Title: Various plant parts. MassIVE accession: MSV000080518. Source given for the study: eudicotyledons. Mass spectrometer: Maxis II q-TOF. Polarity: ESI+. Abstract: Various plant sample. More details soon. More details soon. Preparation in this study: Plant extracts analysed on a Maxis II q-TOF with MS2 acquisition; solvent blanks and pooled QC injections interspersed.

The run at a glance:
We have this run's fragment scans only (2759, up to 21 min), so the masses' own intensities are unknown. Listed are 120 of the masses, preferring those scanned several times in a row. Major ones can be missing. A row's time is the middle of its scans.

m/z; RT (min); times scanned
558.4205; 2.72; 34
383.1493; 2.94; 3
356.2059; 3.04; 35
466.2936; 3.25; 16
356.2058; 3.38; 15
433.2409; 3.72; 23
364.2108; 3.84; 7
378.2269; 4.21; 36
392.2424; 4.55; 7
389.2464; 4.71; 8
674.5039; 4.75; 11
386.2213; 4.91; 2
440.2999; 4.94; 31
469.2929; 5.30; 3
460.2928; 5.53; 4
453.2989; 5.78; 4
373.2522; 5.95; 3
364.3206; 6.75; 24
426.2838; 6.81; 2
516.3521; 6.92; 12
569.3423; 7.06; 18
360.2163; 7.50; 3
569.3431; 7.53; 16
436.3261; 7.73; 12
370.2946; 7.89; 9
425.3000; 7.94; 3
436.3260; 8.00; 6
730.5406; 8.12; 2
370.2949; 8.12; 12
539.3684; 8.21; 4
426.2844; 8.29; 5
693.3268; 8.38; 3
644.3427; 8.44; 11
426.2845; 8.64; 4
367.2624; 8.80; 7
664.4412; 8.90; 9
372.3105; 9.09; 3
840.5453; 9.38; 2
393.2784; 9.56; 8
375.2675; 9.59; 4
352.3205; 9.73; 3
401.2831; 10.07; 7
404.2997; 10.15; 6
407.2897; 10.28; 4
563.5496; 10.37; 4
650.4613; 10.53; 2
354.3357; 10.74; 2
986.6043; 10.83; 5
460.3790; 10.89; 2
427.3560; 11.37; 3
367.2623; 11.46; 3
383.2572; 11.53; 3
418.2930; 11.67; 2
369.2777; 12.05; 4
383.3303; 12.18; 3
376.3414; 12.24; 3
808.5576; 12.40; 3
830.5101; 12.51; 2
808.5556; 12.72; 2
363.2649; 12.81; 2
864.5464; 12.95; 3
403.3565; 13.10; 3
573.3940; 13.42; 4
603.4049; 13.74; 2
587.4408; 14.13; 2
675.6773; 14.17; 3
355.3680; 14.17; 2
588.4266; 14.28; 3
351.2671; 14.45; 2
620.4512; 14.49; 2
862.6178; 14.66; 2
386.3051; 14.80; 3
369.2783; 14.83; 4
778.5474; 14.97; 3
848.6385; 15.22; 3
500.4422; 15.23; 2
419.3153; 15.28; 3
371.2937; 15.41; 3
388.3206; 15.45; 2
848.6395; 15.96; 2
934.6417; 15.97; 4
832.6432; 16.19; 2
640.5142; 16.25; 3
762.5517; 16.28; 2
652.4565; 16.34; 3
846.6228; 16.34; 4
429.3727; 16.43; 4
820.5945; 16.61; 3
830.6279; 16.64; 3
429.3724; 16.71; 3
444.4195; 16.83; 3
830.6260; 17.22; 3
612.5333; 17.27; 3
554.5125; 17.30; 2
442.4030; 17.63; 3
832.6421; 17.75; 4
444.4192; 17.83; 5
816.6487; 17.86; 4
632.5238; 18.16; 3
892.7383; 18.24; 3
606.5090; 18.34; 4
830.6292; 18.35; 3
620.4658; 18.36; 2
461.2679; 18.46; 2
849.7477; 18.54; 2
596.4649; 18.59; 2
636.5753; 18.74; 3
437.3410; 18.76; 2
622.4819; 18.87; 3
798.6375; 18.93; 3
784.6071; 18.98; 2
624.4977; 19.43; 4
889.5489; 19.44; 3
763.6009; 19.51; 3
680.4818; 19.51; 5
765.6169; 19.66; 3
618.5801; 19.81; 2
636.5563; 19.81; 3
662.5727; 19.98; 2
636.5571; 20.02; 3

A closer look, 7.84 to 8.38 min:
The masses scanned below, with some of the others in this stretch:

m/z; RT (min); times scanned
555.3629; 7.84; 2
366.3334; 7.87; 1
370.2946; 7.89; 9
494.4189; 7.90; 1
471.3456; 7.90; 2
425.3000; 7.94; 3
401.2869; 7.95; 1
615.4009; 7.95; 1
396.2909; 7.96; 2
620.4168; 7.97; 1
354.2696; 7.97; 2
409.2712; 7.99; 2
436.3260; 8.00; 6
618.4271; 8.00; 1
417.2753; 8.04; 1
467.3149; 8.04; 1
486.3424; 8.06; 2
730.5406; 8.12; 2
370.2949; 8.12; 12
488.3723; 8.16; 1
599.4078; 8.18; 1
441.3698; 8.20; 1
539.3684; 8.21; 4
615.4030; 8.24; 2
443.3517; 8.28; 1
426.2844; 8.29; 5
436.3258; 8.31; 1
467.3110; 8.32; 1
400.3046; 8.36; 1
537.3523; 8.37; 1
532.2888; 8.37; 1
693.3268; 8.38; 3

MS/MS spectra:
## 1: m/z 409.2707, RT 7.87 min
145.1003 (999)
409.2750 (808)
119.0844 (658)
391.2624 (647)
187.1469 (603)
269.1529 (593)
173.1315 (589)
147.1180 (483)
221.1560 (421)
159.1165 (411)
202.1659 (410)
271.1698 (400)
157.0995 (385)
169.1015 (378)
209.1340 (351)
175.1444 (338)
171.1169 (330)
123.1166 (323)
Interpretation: Fragments with one fitting formula: 171.1169 C13H15+, 159.1165 C12H15+, 145.1003 C11H13+, 119.0844 C9H11+.

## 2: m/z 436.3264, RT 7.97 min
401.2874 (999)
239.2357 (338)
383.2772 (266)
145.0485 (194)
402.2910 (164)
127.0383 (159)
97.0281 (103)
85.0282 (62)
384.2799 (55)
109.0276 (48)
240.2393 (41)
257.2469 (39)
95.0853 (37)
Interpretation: C22H46NO7+; most likely C22H42O7 as [M+NH4]+. No structure assigned.
Assigned peaks: 85.0282: C4H5O2+ | 97.0281: C5H5O2+ | 109.0276: C6H5O2+ | 127.0383: C6H7O3+ | 145.0485: C6H9O4+ | 239.2357: C16H31O+ | 383.2772: C22H39O5+ (2 H2O + NH3 lost) | 401.2874: C22H41O6+ (H2O + NH3 lost)
Ranked candidates for C22H42O7 [M+NH4]+: CCCCCCCCCCCCCCCC(=O)OCC1OC(O)C(O)C(O)C1O, p=0.15 | something else, p=0.85

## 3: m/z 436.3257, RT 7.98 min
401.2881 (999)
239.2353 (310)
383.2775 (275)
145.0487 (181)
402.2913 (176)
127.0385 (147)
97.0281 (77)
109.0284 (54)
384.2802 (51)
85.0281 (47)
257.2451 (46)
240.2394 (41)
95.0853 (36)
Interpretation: C22H46NO7+; most likely C22H42O7 as [M+NH4]+. No structure assigned.
Assigned peaks: 85.0281: C4H5O2+ | 97.0281: C5H5O2+ | 109.0284: C6H5O2+ | 127.0385: C6H7O3+ | 145.0487: C6H9O4+ | 239.2353: C16H31O+ | 383.2775: C22H39O5+ (2 H2O + NH3 lost) | 401.2881: C22H41O6+ (H2O + NH3 lost)
Ranked candidates for C22H42O7 [M+NH4]+: CCCCCCCCCCCCCCCC(=O)OCC1OC(O)C(O)C(O)C1O, p=0.15 | something else, p=0.85

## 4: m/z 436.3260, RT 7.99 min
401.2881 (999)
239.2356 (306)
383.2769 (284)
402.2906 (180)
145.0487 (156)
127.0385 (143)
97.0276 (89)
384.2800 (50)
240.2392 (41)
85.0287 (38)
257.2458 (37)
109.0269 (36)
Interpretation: C22H46NO7+; most likely C22H42O7 as [M+NH4]+. No structure assigned.
Assigned peaks: 97.0276: C5H5O2+ | 127.0385: C6H7O3+ | 145.0487: C6H9O4+ | 239.2356: C16H31O+ | 383.2769: C22H39O5+ (2 H2O + NH3 lost) | 401.2881: C22H41O6+ (H2O + NH3 lost)
Ranked candidates for C22H42O7 [M+NH4]+: CCCCCCCCCCCCCCCC(=O)OCC1OC(O)C(O)C(O)C1O, p=0.15 | something else, p=0.85

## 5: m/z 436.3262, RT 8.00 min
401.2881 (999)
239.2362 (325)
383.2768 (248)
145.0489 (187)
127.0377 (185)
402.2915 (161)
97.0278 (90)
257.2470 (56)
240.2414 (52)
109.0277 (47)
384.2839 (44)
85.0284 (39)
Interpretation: C22H46NO7+; most likely C22H42O7 as [M+NH4]+. No structure assigned.
Assigned peaks: 97.0278: C5H5O2+ | 109.0277: C6H5O2+ | 127.0377: C6H7O3+ | 145.0489: C6H9O4+ | 239.2362: C16H31O+ | 257.2470: C16H33O2+ | 383.2768: C22H39O5+ (2 H2O + NH3 lost) | 401.2881: C22H41O6+ (H2O + NH3 lost)
Ranked candidates for C22H42O7 [M+NH4]+: CCCCCCCCCCCCCCCC(=O)OCC1OC(O)C(O)C(O)C1O, p=0.15 | something else, p=0.85

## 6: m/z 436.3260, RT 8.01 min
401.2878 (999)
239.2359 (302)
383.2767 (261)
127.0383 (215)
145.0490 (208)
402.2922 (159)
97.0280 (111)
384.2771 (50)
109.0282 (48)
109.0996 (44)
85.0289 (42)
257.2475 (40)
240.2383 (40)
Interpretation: C22H46NO7+; most likely C22H42O7 as [M+NH4]+. No structure assigned.
Assigned peaks: 85.0289: C4H5O2+ | 97.0280: C5H5O2+ | 109.0282: C6H5O2+ | 127.0383: C6H7O3+ | 145.0490: C6H9O4+ | 239.2359: C16H31O+ | 257.2475: C16H33O2+ | 383.2767: C22H39O5+ (2 H2O + NH3 lost) | 401.2878: C22H41O6+ (H2O + NH3 lost)
Ranked candidates for C22H42O7 [M+NH4]+: CCCCCCCCCCCCCCCC(=O)OCC1OC(O)C(O)C(O)C1O, p=0.15 | something else, p=0.85

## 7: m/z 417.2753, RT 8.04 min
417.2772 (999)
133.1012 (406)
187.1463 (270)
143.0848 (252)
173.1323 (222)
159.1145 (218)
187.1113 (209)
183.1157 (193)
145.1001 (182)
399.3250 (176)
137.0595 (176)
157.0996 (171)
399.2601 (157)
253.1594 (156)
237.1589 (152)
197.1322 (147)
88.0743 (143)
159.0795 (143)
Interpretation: Fragments with one fitting formula: 145.1001 C11H13+, 143.0848 C11H11+.

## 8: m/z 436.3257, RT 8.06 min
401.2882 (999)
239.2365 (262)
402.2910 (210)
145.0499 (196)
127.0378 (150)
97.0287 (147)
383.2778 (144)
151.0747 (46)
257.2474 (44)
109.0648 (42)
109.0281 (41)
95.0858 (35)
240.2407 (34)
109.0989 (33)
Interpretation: C22H46NO7+; most likely C22H42O7 as [M+NH4]+. No structure assigned.
Assigned peaks: 97.0287: C5H5O2+ | 109.0281: C6H5O2+ | 109.0648: C7H9O+ | 127.0378: C6H7O3+ | 145.0499: C6H9O4+ | 151.0747: C9H11O2+ | 239.2365: C16H31O+ | 257.2474: C16H33O2+ | 383.2778: C22H39O5+ (2 H2O + NH3 lost) | 401.2882: C22H41O6+ (H2O + NH3 lost)
Ranked candidates for C22H42O7 [M+NH4]+: CCCCCCCCCCCCCCCC(=O)OCC1OC(O)C(O)C(O)C1O, p=0.14 | something else, p=0.86

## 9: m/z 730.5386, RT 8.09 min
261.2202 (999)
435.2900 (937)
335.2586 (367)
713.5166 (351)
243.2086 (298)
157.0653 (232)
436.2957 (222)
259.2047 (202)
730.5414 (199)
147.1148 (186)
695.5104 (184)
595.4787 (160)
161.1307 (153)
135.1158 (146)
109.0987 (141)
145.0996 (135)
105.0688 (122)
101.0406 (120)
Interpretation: Fragments with one fitting formula: 105.0688 C8H9+.

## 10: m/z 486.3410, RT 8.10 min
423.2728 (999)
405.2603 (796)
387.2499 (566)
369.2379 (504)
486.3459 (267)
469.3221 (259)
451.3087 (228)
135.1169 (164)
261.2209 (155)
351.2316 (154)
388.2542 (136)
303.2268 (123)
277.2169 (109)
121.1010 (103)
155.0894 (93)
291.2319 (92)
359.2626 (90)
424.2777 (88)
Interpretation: Tentative composition C26H48NO7+.
Assigned peaks: 261.2209: C18H29O+ | 291.2319: C19H31O2+ | 387.2499: C24H35O4+ | 405.2603: C24H37O5+ | 423.2728: C24H39O6+ | 486.3459: C26H48NO7+ (precursor)

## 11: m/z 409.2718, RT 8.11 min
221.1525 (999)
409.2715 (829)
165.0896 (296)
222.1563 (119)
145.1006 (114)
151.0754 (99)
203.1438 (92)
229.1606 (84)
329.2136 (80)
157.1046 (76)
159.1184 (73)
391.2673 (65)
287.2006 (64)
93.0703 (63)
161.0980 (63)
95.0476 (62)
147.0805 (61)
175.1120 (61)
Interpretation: Composition C27H37O3+; not identified further.
Assigned peaks: 93.0703: C7H9+ | 145.1006: C11H13+ | 147.0805: C10H11O+ | 151.0754: C9H11O2+ | 165.0896: C10H13O2+ | 175.1120: C12H15O+ | 221.1525: C14H21O2+ | 287.2006: C19H27O2+ | 409.2715: C27H37O3+ (precursor)

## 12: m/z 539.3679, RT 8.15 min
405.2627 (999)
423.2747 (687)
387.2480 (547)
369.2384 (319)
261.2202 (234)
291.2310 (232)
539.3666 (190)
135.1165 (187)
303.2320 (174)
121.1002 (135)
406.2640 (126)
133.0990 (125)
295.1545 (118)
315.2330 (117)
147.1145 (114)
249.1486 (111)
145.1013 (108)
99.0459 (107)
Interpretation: Fragments with one fitting formula: 145.1013 C11H13+. Formula candidates: C29H51N2O7+, score 0.34.

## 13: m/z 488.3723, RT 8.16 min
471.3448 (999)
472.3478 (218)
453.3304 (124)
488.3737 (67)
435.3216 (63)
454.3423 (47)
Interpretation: Composition C30H50NO4+; not identified further. Another ion of the same compound would help confirm this.
Assigned peaks: 471.3448: C30H47O4+ (NH3 lost) | 488.3737: C30H50NO4+ (precursor)

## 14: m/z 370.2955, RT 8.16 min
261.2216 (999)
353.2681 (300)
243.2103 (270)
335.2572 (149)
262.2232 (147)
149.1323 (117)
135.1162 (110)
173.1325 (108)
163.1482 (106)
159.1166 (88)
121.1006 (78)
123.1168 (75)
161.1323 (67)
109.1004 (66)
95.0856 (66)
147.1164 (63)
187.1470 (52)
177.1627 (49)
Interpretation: C21H40NO4+; most likely C21H36O4 as [M+NH4]+. No structure assigned.
Assigned peaks: 95.0856: C7H11+ | 109.1004: C8H13+ | 159.1166: C12H15+ | 163.1482: C12H19+ | 177.1627: C13H21+ | 187.1470: C14H19+ | 243.2103: C18H27+ | 261.2216: C18H29O+ | 335.2572: C21H35O3+ (H2O + NH3 lost) | 353.2681: C21H37O4+ (NH3 lost)

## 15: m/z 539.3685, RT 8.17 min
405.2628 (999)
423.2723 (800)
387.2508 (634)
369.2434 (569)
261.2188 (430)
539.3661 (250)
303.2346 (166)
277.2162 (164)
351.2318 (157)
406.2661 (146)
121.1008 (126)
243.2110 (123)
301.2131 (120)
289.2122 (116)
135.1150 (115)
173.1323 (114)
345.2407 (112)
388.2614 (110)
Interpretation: No confident match or formula.

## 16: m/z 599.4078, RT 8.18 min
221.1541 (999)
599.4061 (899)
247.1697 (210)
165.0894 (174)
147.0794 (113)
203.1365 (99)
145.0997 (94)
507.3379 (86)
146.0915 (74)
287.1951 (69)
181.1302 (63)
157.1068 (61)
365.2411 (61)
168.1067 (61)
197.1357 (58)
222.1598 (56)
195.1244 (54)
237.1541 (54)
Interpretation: Tentative composition C40H55O4+. This scan alone may not settle the call.

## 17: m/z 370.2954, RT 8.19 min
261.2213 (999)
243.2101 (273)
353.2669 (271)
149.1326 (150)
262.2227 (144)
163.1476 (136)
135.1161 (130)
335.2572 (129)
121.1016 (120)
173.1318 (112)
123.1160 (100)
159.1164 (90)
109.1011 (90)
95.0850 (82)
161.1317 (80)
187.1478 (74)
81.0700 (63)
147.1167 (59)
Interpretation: C21H40NO4+; most likely C21H36O4 as [M+NH4]+. No structure assigned.
Assigned peaks: 81.0700: C6H9+ | 95.0850: C7H11+ | 109.1011: C8H13+ | 159.1164: C12H15+ | 163.1476: C12H19+ | 187.1478: C14H19+ | 243.2101: C18H27+ | 261.2213: C18H29O+ | 335.2572: C21H35O3+ (H2O + NH3 lost) | 353.2669: C21H37O4+ (NH3 lost)

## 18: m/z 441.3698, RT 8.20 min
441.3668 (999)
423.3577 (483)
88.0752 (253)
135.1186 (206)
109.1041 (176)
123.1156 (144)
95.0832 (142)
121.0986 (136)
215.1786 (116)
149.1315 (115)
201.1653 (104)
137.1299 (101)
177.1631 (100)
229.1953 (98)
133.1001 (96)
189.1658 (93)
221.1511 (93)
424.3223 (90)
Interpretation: Losses from the precursor: H2O to 423.3577. Fragments with one fitting formula: 88.0752 C4H10NO+.

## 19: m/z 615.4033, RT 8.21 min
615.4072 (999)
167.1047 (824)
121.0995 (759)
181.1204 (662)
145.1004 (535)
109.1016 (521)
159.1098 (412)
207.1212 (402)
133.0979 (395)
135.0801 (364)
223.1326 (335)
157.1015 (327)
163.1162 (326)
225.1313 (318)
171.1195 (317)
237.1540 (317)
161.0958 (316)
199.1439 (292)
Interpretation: Fragments with one fitting formula: 145.1004 C11H13+, 135.0801 C9H11O+.

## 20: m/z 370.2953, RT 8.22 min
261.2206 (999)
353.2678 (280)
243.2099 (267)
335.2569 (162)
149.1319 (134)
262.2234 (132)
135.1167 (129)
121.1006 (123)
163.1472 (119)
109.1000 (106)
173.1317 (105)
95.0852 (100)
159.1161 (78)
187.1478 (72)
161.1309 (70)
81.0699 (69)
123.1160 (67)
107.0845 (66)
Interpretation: C21H40NO4+; most likely C21H36O4 as [M+NH4]+. No structure assigned.
Assigned peaks: 81.0699: C6H9+ | 95.0852: C7H11+ | 107.0845: C8H11+ | 109.1000: C8H13+ | 159.1161: C12H15+ | 163.1472: C12H19+ | 187.1478: C14H19+ | 243.2099: C18H27+ | 261.2206: C18H29O+ | 335.2569: C21H35O3+ (H2O + NH3 lost) | 353.2678: C21H37O4+ (NH3 lost)

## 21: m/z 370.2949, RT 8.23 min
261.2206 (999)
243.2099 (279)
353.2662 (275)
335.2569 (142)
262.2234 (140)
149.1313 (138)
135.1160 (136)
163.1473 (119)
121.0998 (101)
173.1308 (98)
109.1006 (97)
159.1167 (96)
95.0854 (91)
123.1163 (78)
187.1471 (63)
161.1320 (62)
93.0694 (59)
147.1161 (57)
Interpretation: C21H40NO4+; most likely C21H36O4 as [M+NH4]+. No structure assigned.
Assigned peaks: 93.0694: C7H9+ | 95.0854: C7H11+ | 109.1006: C8H13+ | 159.1167: C12H15+ | 163.1473: C12H19+ | 187.1471: C14H19+ | 243.2099: C18H27+ | 261.2206: C18H29O+ | 335.2569: C21H35O3+ (H2O + NH3 lost) | 353.2662: C21H37O4+ (NH3 lost)

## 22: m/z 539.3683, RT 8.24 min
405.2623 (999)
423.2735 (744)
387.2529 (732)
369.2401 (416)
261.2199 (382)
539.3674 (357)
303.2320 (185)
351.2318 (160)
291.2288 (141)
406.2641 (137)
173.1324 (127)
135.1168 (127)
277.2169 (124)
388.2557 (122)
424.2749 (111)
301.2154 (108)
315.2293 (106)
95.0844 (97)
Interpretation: No confident match or formula.

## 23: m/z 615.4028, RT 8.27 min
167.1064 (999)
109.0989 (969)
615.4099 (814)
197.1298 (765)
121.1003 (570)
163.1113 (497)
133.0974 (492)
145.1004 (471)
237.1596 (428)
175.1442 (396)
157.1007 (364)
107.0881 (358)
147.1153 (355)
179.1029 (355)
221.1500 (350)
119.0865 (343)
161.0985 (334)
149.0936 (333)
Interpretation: Fragments with one fitting formula: 163.1113 C11H15O+, 157.1007 C12H13+, 145.1004 C11H13+.

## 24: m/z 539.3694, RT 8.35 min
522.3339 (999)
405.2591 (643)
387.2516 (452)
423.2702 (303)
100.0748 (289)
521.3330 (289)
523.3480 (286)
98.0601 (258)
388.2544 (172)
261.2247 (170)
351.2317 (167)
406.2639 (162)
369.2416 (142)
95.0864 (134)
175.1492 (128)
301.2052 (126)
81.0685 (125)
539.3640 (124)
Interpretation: Composition C32H52NaO5+; not identified further. Another ion of the same compound would help confirm this.

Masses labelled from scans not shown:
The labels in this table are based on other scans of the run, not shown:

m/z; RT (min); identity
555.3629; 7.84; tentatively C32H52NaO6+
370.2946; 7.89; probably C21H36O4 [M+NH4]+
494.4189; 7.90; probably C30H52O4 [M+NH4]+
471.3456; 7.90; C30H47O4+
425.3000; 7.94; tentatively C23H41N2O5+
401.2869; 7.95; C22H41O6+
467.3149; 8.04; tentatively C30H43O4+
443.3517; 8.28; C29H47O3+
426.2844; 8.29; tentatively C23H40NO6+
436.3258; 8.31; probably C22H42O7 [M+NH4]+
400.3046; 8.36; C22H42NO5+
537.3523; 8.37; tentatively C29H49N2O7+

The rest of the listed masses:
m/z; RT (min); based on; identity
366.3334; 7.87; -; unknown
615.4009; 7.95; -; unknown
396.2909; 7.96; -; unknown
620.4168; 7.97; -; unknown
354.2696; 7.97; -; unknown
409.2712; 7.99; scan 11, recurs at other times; C27H37O3+ (perhaps background, or a peak's tail)
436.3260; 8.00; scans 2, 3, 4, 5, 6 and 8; probably C22H42O7 [M+NH4]+
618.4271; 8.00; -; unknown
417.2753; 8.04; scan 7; unknown
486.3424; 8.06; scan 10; tentatively C26H48NO7+
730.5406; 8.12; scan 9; unknown
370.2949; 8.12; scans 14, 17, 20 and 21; probably C21H36O4 [M+NH4]+
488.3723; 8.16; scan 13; probably C30H50NO4+
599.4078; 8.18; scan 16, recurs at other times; tentatively C40H55O4+ (perhaps background, or a peak's tail)
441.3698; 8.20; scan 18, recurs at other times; unknown (perhaps background, or a peak's tail)
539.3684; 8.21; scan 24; probably C32H52NaO5+
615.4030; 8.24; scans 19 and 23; unknown
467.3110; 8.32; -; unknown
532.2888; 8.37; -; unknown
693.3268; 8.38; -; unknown